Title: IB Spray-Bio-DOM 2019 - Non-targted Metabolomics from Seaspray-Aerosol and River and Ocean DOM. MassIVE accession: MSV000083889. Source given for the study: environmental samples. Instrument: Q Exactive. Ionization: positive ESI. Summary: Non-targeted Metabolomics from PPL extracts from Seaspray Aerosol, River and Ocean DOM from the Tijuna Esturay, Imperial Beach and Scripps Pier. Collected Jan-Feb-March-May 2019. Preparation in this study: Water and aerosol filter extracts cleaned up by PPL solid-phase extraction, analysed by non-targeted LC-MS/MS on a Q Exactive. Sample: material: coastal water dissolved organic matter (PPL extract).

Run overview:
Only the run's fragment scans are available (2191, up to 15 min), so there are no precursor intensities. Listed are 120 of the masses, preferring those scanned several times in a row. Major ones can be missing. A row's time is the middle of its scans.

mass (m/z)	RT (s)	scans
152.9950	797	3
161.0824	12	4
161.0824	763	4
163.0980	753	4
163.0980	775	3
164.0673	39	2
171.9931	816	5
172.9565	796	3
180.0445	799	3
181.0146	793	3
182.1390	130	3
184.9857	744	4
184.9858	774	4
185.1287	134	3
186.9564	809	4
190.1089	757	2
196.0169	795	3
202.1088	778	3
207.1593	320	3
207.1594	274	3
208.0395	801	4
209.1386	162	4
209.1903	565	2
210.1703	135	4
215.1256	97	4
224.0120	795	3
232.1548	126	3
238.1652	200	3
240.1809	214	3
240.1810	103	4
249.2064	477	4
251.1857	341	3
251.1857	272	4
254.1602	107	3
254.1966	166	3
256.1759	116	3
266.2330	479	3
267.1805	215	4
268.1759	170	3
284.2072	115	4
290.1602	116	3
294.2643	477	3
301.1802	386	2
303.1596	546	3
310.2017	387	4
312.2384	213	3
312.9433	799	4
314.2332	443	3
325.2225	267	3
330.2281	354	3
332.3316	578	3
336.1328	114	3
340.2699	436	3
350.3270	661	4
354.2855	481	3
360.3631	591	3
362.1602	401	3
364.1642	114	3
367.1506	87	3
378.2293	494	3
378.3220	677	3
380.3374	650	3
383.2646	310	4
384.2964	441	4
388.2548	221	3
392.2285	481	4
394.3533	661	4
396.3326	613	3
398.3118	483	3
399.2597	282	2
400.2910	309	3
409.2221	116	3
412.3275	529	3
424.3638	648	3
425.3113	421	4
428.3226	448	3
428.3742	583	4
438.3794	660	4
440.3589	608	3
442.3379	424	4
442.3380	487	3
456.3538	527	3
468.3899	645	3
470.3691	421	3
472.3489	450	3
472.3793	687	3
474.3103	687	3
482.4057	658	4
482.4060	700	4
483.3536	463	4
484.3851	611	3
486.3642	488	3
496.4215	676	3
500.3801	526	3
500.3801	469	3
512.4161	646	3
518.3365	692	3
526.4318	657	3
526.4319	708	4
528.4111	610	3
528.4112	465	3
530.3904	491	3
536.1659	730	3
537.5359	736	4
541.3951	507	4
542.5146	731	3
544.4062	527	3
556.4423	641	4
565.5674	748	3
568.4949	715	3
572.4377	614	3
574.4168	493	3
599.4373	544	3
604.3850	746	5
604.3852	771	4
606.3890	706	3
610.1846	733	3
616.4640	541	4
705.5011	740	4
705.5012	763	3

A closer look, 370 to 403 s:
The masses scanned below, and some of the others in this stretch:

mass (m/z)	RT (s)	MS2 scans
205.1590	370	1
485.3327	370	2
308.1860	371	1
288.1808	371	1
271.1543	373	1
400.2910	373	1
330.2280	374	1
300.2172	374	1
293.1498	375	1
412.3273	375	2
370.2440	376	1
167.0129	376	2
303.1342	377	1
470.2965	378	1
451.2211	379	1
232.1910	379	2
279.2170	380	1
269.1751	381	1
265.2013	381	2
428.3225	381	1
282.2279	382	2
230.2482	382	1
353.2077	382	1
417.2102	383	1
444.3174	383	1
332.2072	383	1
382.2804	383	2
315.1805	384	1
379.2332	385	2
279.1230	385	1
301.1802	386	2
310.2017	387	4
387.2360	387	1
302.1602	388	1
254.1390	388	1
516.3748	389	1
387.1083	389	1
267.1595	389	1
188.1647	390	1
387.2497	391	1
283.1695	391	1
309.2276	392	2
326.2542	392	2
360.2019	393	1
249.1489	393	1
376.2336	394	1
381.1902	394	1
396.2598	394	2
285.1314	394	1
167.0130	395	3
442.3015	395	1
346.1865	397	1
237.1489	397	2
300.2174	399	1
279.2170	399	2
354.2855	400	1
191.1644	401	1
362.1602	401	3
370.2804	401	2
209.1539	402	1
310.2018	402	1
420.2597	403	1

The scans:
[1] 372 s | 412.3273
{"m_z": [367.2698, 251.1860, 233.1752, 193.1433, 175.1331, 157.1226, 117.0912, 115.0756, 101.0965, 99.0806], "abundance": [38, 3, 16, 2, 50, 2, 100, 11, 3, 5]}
Best ion formula, uncertain: C20H46NO7+.
Ranked candidates for C20H42O7 [M+NH4]+: CCOCC(C)OCC(C)OCC(C)OCC(C)OCC(C)OCC(C)O 0.32; CCOC(C)COC(C)COC(C)COC(C)COC(C)COC(C)CO 0.15; other 0.53
Peaks: 367.2698: C18H39O7+; 175.1331: C9H19O3+; 117.0912: C6H13O2+; 115.0756: C6H11O2+; 99.0806: C6H11O+

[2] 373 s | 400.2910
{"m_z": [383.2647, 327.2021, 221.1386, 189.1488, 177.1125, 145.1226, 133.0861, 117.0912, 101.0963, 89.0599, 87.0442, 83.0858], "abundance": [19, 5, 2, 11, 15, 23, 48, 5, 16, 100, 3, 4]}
Likely CCCCOCCOCCOCCOCCOCCOCCOCCO (C18H38O8, [M+NH4]+).
Ranked candidates for C18H38O8 [M+NH4]+: CCCCOCCOCCOCCOCCOCCOCCOCCO 0.72; other 0.28
Peaks: 383.2647: C18H39O8+; 327.2021: C14H31O8+ (*OCCOCCOCCOCCOCCOCCOCCO); 189.1488: C10H21O3+ (*CCOCCOCCOCCCC); 177.1125: C8H17O4+ (*CCOCCOCCOCCO); 145.1226: C8H17O2+ (*CCOCCOCCCC); 133.0861: C6H13O3+ (*CCOCCOCCO); 117.0912: C6H13O2+ (*OCCOCCCC); 101.0963: C6H13O+ (*CCOCCCC); 89.0599: C4H9O2+ (*CCOCCO); 83.0858: C6H11+

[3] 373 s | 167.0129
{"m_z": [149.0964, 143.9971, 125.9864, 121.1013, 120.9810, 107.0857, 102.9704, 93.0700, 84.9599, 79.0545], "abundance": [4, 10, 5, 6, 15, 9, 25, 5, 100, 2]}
Reads as inorganic or metal-containing ion.

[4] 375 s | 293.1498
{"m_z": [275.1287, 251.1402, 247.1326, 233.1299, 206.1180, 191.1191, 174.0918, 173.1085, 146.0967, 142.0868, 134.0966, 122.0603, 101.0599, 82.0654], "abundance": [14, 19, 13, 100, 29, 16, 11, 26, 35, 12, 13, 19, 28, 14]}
Best ion formula, uncertain: C15H21N2O4+.
Peaks: 251.1402: C13H19N2O3+; 206.1180: C12H16NO2+; 191.1191: C11H15N2O+; 174.0918: C11H12NO+; 173.1085: C11H13N2+; 146.0967: C10H12N+; 142.0868: C7H12NO2+; 134.0966: C9H12N+; 122.0603: C7H8NO+; 101.0599: C5H9O2+; 82.0654: C5H8N+

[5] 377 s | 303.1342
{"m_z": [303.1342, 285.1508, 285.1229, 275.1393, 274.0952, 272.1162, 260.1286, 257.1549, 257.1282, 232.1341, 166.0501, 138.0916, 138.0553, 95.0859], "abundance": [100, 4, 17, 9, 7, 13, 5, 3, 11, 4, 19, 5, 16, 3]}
Ion C16H19N2O4+, likely [M+H]+ of C16H18N2O4; structure open.
Peaks: 303.1342: C16H19N2O4+ (precursor); 275.1393: C15H19N2O3+; 274.0952: C14H14N2O4+•; 272.1162: C15H16N2O3+•; 260.1286: C15H18NO3+; 257.1282: C15H17N2O2+; 232.1341: C14H18NO2+; 166.0501: C8H8NO3+; 138.0916: C8H12NO+; 138.0553: C7H8NO2+; 95.0859: C7H11+

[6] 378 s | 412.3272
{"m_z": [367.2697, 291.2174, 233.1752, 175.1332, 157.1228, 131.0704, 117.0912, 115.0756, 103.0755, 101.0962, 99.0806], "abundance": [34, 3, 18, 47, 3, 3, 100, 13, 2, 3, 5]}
Best ion formula, uncertain: C20H46NO7+.
Ranked candidates for C20H42O7 [M+NH4]+: CCOCC(C)OCC(C)OCC(C)OCC(C)OCC(C)OCC(C)O 0.32; CCOC(C)COC(C)COC(C)COC(C)COC(C)COC(C)CO 0.15; other 0.53
Peaks: 367.2697: C18H39O7+; 175.1332: C9H19O3+; 117.0912: C6H13O2+; 115.0756: C6H11O2+; 99.0806: C6H11O+

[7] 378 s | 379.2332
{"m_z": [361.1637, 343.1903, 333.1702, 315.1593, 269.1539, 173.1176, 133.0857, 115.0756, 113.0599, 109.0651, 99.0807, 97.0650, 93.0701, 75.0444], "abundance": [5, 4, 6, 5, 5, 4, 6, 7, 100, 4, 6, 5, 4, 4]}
Best ion formula, uncertain: C18H35O8+. This ion alone may not settle the call.
Peaks: 133.0857: C6H13O3+; 115.0756: C6H11O2+; 113.0599: C6H9O2+; 99.0807: C6H11O+; 97.0650: C6H9O+; 75.0444: C3H7O2+

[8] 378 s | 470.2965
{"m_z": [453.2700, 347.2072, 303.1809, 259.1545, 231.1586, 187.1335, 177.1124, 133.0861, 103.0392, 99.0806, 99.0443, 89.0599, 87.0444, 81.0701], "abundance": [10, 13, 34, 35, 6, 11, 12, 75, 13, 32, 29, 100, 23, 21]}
Ion C21H44NO10+, likely [M+NH4]+ of C21H40O10; structure open.
Peaks: 453.2700: C21H41O10+; 231.1586: C12H23O4+; 187.1335: C10H19O3+; 177.1124: C8H17O4+; 133.0861: C6H13O3+; 103.0392: C4H7O3+; 99.0806: C6H11O+; 99.0443: C5H7O2+; 89.0599: C4H9O2+; 87.0444: C4H7O2+; 81.0701: C6H9+

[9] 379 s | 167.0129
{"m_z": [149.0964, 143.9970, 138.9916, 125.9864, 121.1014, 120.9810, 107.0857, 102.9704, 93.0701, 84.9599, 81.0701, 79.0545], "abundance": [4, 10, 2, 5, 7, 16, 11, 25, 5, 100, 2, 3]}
Reads as inorganic or metal-containing ion.

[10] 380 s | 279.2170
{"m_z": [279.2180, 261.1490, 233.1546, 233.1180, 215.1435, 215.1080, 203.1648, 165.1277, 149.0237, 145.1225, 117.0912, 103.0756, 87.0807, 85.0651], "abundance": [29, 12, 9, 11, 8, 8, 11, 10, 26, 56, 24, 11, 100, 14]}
[M+H]+ of C14H30O5; a weak lead is CCOCC(C)OCC(C)OCC(C)OCC(C)O or something close to it.
Ranked candidates for C14H30O5 [M+H]+: CCOCC(C)OCC(C)OCC(C)OCC(C)O 0.37; 2-[2-[2-(2-ethoxypropoxy)propoxy]propoxy]propan-1-ol, CCOC(C)COC(C)COC(C)COC(C)CO 0.11; other 0.52
Peaks: 279.2180: C14H31O5+ (precursor); 203.1648: C11H23O3+; 165.1277: C11H17O+; 145.1225: C8H17O2+; 117.0912: C6H13O2+; 103.0756: C5H11O2+; 87.0807: C5H11O+; 85.0651: C5H9O+

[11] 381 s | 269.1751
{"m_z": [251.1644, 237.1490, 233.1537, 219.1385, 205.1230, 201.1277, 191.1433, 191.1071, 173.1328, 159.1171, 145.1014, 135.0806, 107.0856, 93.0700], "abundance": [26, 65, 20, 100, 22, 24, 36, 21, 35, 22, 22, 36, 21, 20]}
Level 3: related to the [M+H]+ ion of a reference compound, CC(C(=O)O)=C1CCC2(C)CCC(=O)C(C)C2C1=O, with +H4 (+4.0313 Da). Ion C15H25O4+, neutral C15H24O4. Treat the relationship as a lead only.
Peaks: 251.1644: C15H23O3+; 237.1490: C14H21O3+; 233.1537: C15H21O2+; 219.1385: C14H19O2+; 205.1230: C13H17O2+; 201.1277: C14H17O+; 191.1433: C13H19O+; 191.1071: C12H15O2+; 173.1328: C13H17+; 159.1171: C12H15+; 145.1014: C11H13+; 135.0806: C9H11O+; 107.0856: C8H11+; 93.0700: C7H9+

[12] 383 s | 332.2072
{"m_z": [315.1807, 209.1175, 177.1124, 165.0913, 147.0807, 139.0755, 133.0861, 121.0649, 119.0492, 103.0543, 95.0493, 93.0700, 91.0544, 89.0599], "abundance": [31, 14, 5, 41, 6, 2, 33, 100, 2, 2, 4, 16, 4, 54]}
Likely 2-[2-[2-[2-(2-phenoxyethoxy)ethoxy]ethoxy]ethoxy]ethanol, OCCOCCOCCOCCOCCOc1ccccc1 (C16H26O6, [M+NH4]+).
Ranked candidates for C16H26O6 [M+NH4]+: 2-[2-[2-[2-(2-phenoxyethoxy)ethoxy]ethoxy]ethoxy]ethanol, OCCOCCOCCOCCOCCOc1ccccc1 0.76; other 0.24
Peaks: 315.1807: C16H27O6+; 177.1124: C8H17O4+ (*CCOCCOCCOCCO); 165.0913: C10H13O2+ (*CCOCCOc1ccccc1); 147.0807: C10H11O+; 133.0861: C6H13O3+ (*CCOCCOCCO); 121.0649: C8H9O+ (*CCOc1ccccc1); 95.0493: C6H7O+ (*Oc1ccccc1); 93.0700: C7H9+; 89.0599: C4H9O2+ (*CCOCCO)

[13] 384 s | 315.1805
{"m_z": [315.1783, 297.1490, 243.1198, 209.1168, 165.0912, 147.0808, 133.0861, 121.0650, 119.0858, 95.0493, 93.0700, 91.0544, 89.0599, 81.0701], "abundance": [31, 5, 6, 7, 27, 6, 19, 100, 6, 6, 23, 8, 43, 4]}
Elutes with scan 12, and the two masses fit one molecule, C16H26O6, as [M+NH4]+ there and [M+H]+ here. [M+H]+ of C16H26O6; best candidate, uncertain: 2-[2-[2-[2-(2-phenoxyethoxy)ethoxy]ethoxy]ethoxy]ethanol, OCCOCCOCCOCCOCCOc1ccccc1.
Ranked candidates for C16H26O6 [M+H]+: 2-[2-[2-[2-(2-phenoxyethoxy)ethoxy]ethoxy]ethoxy]ethanol, OCCOCCOCCOCCOCCOc1ccccc1 0.70; other 0.30
Peaks: 315.1783: C16H27O6+ (precursor); 209.1168: C12H17O3+; 165.0912: C10H13O2+; 147.0808: C10H11O+; 133.0861: C6H13O3+; 121.0650: C8H9O+; 119.0858: C9H11+; 95.0493: C6H7O+; 93.0700: C7H9+; 91.0544: C7H7+; 89.0599: C4H9O2+; 81.0701: C6H9+

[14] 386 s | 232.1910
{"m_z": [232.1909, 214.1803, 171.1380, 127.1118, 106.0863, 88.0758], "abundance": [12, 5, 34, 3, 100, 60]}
Likely N,N-bis(2-hydroxyethyl)octanamide, CCCCCCCC(=O)N(CCO)CCO (C12H25NO3, [M+H]+).
Ranked candidates for C12H25NO3 [M+H]+: N,N-bis(2-hydroxyethyl)octanamide, CCCCCCCC(=O)N(CCO)CCO 0.78; other 0.22
Peaks: 232.1909: C12H26NO3+ (precursor); 214.1803: C12H24NO2+; 171.1380: C10H19O2+; 106.0863: C4H12NO2+ (*N(CCO)CCO); 88.0758: C4H10NO+

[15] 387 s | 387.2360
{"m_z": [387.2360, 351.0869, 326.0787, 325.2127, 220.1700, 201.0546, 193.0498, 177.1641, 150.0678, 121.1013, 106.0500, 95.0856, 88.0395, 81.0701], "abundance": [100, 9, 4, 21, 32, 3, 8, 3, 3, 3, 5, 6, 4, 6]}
Ion formula C18H36NaO7+; adduct and structure open. This ion alone may not settle the call.

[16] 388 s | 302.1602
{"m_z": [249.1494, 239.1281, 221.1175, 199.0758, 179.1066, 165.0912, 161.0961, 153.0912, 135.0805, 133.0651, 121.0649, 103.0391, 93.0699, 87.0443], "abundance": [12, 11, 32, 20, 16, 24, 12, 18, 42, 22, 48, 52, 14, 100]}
Ion formula C14H24NO6+; adduct and structure open.
Peaks: 239.1281: C13H19O4+; 221.1175: C13H17O3+; 199.0758: C13H11O2+; 179.1066: C11H15O2+; 165.0912: C10H13O2+; 161.0961: C11H13O+; 153.0912: C9H13O2+; 135.0805: C9H11O+; 133.0651: C9H9O+; 121.0649: C8H9O+; 103.0391: C4H7O3+; 93.0699: C7H9+; 87.0443: C4H7O2+

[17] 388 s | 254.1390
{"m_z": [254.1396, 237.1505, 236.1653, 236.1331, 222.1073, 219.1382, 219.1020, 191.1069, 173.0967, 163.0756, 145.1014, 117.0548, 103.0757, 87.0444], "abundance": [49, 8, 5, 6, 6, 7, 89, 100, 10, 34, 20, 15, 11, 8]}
Likely Ibuprofen carboxy acid, CC(Cc1ccc(C(C)C(=O)O)cc1)C(=O)O (C13H16O4, [M+NH4]+).
Ranked candidates for C13H16O4 [M+NH4]+: Ibuprofen carboxy acid, CC(Cc1ccc(C(C)C(=O)O)cc1)C(=O)O 0.78; other 0.22
Peaks: 254.1396: C13H20NO4+ (precursor); 219.1020: C13H15O3+; 191.1069: C12H15O2+; 173.0967: C12H13O+; 163.0756: C10H11O2+; 145.1014: C11H13+; 117.0548: C5H9O3+; 103.0757: C5H11O2+; 87.0444: C4H7O2+ (*CC(C)C(=O)O)

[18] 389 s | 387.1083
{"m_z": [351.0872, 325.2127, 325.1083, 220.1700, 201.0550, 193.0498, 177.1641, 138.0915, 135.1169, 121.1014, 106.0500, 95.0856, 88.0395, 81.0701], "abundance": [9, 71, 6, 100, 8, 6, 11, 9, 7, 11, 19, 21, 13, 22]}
Ion C20H19O8+, likely [M+H]+ of C20H18O8; structure open. Much of the strong signal is not assigned to this ion.

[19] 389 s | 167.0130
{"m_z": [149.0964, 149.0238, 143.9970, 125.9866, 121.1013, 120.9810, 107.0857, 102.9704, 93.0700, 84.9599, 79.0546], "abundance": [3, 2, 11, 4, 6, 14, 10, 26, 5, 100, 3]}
Reads as inorganic or metal-containing ion.

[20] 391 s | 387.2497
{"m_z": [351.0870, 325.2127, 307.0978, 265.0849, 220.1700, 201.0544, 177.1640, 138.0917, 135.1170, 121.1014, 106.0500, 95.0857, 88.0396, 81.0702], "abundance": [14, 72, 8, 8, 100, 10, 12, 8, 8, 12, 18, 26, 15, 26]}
Likely O=C(NC1CCC(CC2CCC(NC(=O)OCCO)CC2)CC1)OCCO (C19H34N2O6, [M+H]+).
Ranked candidates for C19H34N2O6 [M+H]+: O=C(NC1CCC(CC2CCC(NC(=O)OCCO)CC2)CC1)OCCO 0.71; other 0.29
Peaks: 325.2127: C17H29N2O4+ (*C(=O)NC1CCC(CC2CCC(NC(=O)OCCO)CC2)CC1); 220.1700: C14H22NO+; 201.0544: C12H9O3+; 177.1640: C13H21+; 138.0917: C8H12NO+; 135.1170: C10H15+; 121.1014: C9H13+; 106.0500: C3H8NO3+; 95.0857: C7H11+; 88.0396: C3H6NO2+; 81.0702: C6H9+

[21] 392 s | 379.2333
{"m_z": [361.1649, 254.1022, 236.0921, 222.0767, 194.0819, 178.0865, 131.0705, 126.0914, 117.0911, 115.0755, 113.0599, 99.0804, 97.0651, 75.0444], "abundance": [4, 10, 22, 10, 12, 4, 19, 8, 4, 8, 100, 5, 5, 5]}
Best ion formula, uncertain: C18H35O8+. This ion alone may not settle the call.
Peaks: 131.0705: C6H11O3+; 117.0911: C6H13O2+; 115.0755: C6H11O2+; 113.0599: C6H9O2+; 99.0804: C6H11O+; 97.0651: C6H9O+; 75.0444: C3H7O2+

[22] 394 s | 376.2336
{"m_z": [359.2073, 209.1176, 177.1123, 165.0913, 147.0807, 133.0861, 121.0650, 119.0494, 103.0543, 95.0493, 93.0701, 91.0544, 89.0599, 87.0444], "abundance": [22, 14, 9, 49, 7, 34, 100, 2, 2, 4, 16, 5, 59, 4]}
Likely OCCOCCOCCOCCOCCOCCOc1ccccc1 (C18H30O7, [M+NH4]+). Likely class: Phenol ethers.
Ranked candidates for C18H30O7 [M+NH4]+: OCCOCCOCCOCCOCCOCCOc1ccccc1 0.78; other 0.22
Peaks: 359.2073: C18H31O7+; 177.1123: C8H17O4+ (*CCOCCOCCOCCO); 165.0913: C10H13O2+ (*CCOCCOc1ccccc1); 147.0807: C10H11O+; 133.0861: C6H13O3+ (*CCOCCOCCO); 121.0650: C8H9O+ (*CCOc1ccccc1); 93.0701: C7H9+; 91.0544: C7H7+; 89.0599: C4H9O2+ (*CCOCCO)

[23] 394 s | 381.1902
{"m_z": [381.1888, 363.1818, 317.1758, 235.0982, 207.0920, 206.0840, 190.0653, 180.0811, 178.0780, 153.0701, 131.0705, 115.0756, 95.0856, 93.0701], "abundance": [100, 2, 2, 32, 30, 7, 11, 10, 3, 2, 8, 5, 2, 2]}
Comes out with scan 22, and the two masses fit one molecule, C18H30O7, as [M+NH4]+ there and [M+Na]+ here. Without that clue: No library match. No confident formula. Fragments with one fitting formula: 131.0705 C6H11O3+, 115.0756 C6H11O2+, 95.0856 C7H11+, 93.0701 C7H9+.

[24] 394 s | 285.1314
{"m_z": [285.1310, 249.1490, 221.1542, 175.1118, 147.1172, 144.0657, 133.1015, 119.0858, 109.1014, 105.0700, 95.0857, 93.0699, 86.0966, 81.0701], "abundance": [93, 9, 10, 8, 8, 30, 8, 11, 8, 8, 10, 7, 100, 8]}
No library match. No confident formula. Fragments with one fitting formula: 147.1172 C11H15+, 133.1015 C10H13+, 119.0858 C9H11+, 109.1014 C8H13+, 105.0700 C8H9+, 95.0857 C7H11+, 93.0699 C7H9+, 86.0966 C5H12N+, 81.0701 C6H9+.

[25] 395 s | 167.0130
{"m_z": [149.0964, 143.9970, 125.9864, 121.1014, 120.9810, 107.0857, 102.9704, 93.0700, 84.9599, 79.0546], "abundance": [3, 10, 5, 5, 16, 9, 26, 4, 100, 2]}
Reads as inorganic or metal-containing ion.

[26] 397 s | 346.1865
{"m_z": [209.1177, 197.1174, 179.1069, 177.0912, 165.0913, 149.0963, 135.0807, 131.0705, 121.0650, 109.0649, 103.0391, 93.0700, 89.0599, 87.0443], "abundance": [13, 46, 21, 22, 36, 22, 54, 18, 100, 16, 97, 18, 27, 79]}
[M+NH4]+ of C16H24O7; a weak lead is O=C(O)COCCOCCOCCOCCOc1ccccc1 or something close to it.
Ranked candidates for C16H24O7 [M+NH4]+: O=C(O)COCCOCCOCCOCCOc1ccccc1 0.22; other 0.78
Peaks: 209.1177: C12H17O3+; 197.1174: C11H17O3+; 179.1069: C11H15O2+; 177.0912: C11H13O2+; 165.0913: C10H13O2+; 149.0963: C10H13O+; 135.0807: C9H11O+; 131.0705: C6H11O3+; 121.0650: C8H9O+; 109.0649: C7H9O+; 103.0391: C4H7O3+; 93.0700: C7H9+; 89.0599: C4H9O2+; 87.0443: C4H7O2+

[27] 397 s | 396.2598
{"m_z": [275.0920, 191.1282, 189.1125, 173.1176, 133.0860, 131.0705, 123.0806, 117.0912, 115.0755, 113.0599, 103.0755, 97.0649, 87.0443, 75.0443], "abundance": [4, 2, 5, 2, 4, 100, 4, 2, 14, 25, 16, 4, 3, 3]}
Best ion formula, uncertain: C18H38NO8+.
Peaks: 189.1125: C9H17O4+; 131.0705: C6H11O3+; 115.0755: C6H11O2+; 113.0599: C6H9O2+; 103.0755: C5H11O2+; 97.0649: C6H9O+

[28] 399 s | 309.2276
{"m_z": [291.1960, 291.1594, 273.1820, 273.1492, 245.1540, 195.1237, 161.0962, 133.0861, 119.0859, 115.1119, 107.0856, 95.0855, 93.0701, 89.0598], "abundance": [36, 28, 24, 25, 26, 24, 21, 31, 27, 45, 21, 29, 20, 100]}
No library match. No confident formula. Fragments with one fitting formula: 133.0861 C6H13O3+, 115.1119 C7H15O+, 107.0856 C8H11+, 95.0855 C7H11+, 93.0701 C7H9+, 89.0598 C4H9O2+.

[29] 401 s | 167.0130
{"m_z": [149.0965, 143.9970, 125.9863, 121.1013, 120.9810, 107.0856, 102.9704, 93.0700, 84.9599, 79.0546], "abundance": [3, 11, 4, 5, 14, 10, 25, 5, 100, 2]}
Reads as inorganic or metal-containing ion.

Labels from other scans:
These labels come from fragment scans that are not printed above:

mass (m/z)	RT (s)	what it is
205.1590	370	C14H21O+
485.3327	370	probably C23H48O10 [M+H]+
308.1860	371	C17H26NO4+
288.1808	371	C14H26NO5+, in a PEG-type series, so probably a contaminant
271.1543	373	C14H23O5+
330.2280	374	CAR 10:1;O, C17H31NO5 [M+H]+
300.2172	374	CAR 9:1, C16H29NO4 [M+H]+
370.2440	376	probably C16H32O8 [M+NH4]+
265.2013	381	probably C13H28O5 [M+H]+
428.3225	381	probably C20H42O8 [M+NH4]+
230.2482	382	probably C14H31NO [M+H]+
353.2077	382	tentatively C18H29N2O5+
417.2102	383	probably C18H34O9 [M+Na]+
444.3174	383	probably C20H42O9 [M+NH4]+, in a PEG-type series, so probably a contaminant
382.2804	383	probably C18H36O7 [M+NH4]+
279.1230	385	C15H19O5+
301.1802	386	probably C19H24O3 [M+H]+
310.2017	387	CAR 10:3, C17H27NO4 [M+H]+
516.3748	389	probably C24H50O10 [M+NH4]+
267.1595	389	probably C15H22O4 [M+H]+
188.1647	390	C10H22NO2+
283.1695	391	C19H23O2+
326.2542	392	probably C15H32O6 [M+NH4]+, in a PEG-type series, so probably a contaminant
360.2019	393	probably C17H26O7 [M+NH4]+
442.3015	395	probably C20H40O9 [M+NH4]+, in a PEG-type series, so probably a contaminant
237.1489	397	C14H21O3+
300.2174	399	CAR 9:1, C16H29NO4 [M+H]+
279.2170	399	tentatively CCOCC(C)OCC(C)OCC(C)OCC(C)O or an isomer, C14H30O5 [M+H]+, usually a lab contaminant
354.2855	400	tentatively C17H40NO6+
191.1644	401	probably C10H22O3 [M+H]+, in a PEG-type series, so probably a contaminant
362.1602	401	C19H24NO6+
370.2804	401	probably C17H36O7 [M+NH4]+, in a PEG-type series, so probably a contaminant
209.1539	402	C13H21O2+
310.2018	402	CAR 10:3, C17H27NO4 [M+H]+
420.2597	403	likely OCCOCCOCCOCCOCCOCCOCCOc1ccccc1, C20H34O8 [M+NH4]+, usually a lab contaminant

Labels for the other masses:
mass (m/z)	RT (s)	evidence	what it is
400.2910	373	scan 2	likely CCCCOCCOCCOCCOCCOCCOCCOCCO, C18H38O8 [M+NH4]+, usually a lab contaminant
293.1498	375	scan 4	tentatively C15H21N2O4+
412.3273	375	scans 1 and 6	tentatively C20H46NO7+
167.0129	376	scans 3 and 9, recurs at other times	probably an inorganic or metal-containing ion (perhaps background, or a peak's tail)
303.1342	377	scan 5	probably C16H18N2O4 [M+H]+
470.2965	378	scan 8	probably C21H40O10 [M+NH4]+
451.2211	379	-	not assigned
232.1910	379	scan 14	likely N,N-bis(2-hydroxyethyl)octanamide, C12H25NO3 [M+H]+, usually a lab contaminant
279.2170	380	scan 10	tentatively CCOCC(C)OCC(C)OCC(C)OCC(C)O or an isomer, C14H30O5 [M+H]+, usually a lab contaminant
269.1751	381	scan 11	probably C15H24O4 [M+H]+
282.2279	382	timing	probably [M+NH4]+ of the molecule that gives 265.2013 (C13H28O5)
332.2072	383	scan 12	likely 2-[2-[2-[2-(2-phenoxyethoxy)ethoxy]ethoxy]ethoxy]ethanol, C16H26O6 [M+NH4]+, usually a lab contaminant
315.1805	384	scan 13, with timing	probably [M+H]+ of the molecule that gives 332.2072 (C16H26O6), usually a lab contaminant
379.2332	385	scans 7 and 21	tentatively C18H35O8+
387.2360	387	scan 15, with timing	probably [M+Na]+ of the molecule that gives 382.2804 (C18H36O7)
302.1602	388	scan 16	C14H24NO6+
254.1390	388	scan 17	likely Ibuprofen carboxy acid, C13H16O4 [M+NH4]+
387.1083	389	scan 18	probably C20H18O8 [M+H]+ (the spectrum may be mixed)
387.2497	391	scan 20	likely O=C(NC1CCC(CC2CCC(NC(=O)OCCO)CC2)CC1)OCCO, C19H34N2O6 [M+H]+, usually a lab contaminant
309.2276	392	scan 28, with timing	probably [M+H]+ of the molecule that gives 326.2542 (C15H32O6), in a PEG-type series, so probably a contaminant
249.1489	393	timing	probably [M+H-H2O]+ of the molecule that gives 267.1595 (C15H22O4)
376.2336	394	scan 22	likely OCCOCCOCCOCCOCCOCCOc1ccccc1, C18H30O7 [M+NH4]+, usually a lab contaminant
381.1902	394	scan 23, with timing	probably [M+Na]+ of the molecule that gives 376.2336 (likely OCCOCCOCCOCCOCCOCCOc1ccccc1), usually a lab contaminant
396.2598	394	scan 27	tentatively C18H38NO8+
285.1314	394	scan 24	not assigned
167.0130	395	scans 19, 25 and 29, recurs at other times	probably an inorganic or metal-containing ion (perhaps background, or a peak's tail)
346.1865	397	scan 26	tentatively O=C(O)COCCOCCOCCOCCOc1ccccc1 or an isomer, C16H24O7 [M+NH4]+, usually a lab contaminant

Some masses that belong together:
- At 381 s, 2 masses probably come from one molecule, C13H28O5: 265.2013 [M+H]+ and 282.2279 [M+NH4]+.
- At 383 s, 2 masses probably come from one molecule, likely 2-[2-[2-[2-(2-phenoxyethoxy)ethoxy]ethoxy]ethoxy]ethanol (C16H26O6), usually a lab contaminant: 332.2072 [M+NH4]+ and 315.1805 [M+H]+.
- At 383 s, 2 masses probably come from one molecule, C18H36O7: 382.2804 [M+NH4]+ and 387.2360 [M+Na]+.
- At 389 s, 2 masses probably come from one molecule, C15H22O4: 267.1595 [M+H]+ and 249.1489 [M+H-H2O]+.
- At 392 s, 2 masses probably come from one molecule, C15H32O6, in a PEG-type series, so probably a contaminant: 326.2542 [M+NH4]+ and 309.2276 [M+H]+.
- At 394 s, 2 masses probably come from one molecule, likely OCCOCCOCCOCCOCCOCCOc1ccccc1 (C18H30O7), usually a lab contaminant: 376.2336 [M+NH4]+ and 381.1902 [M+Na]+.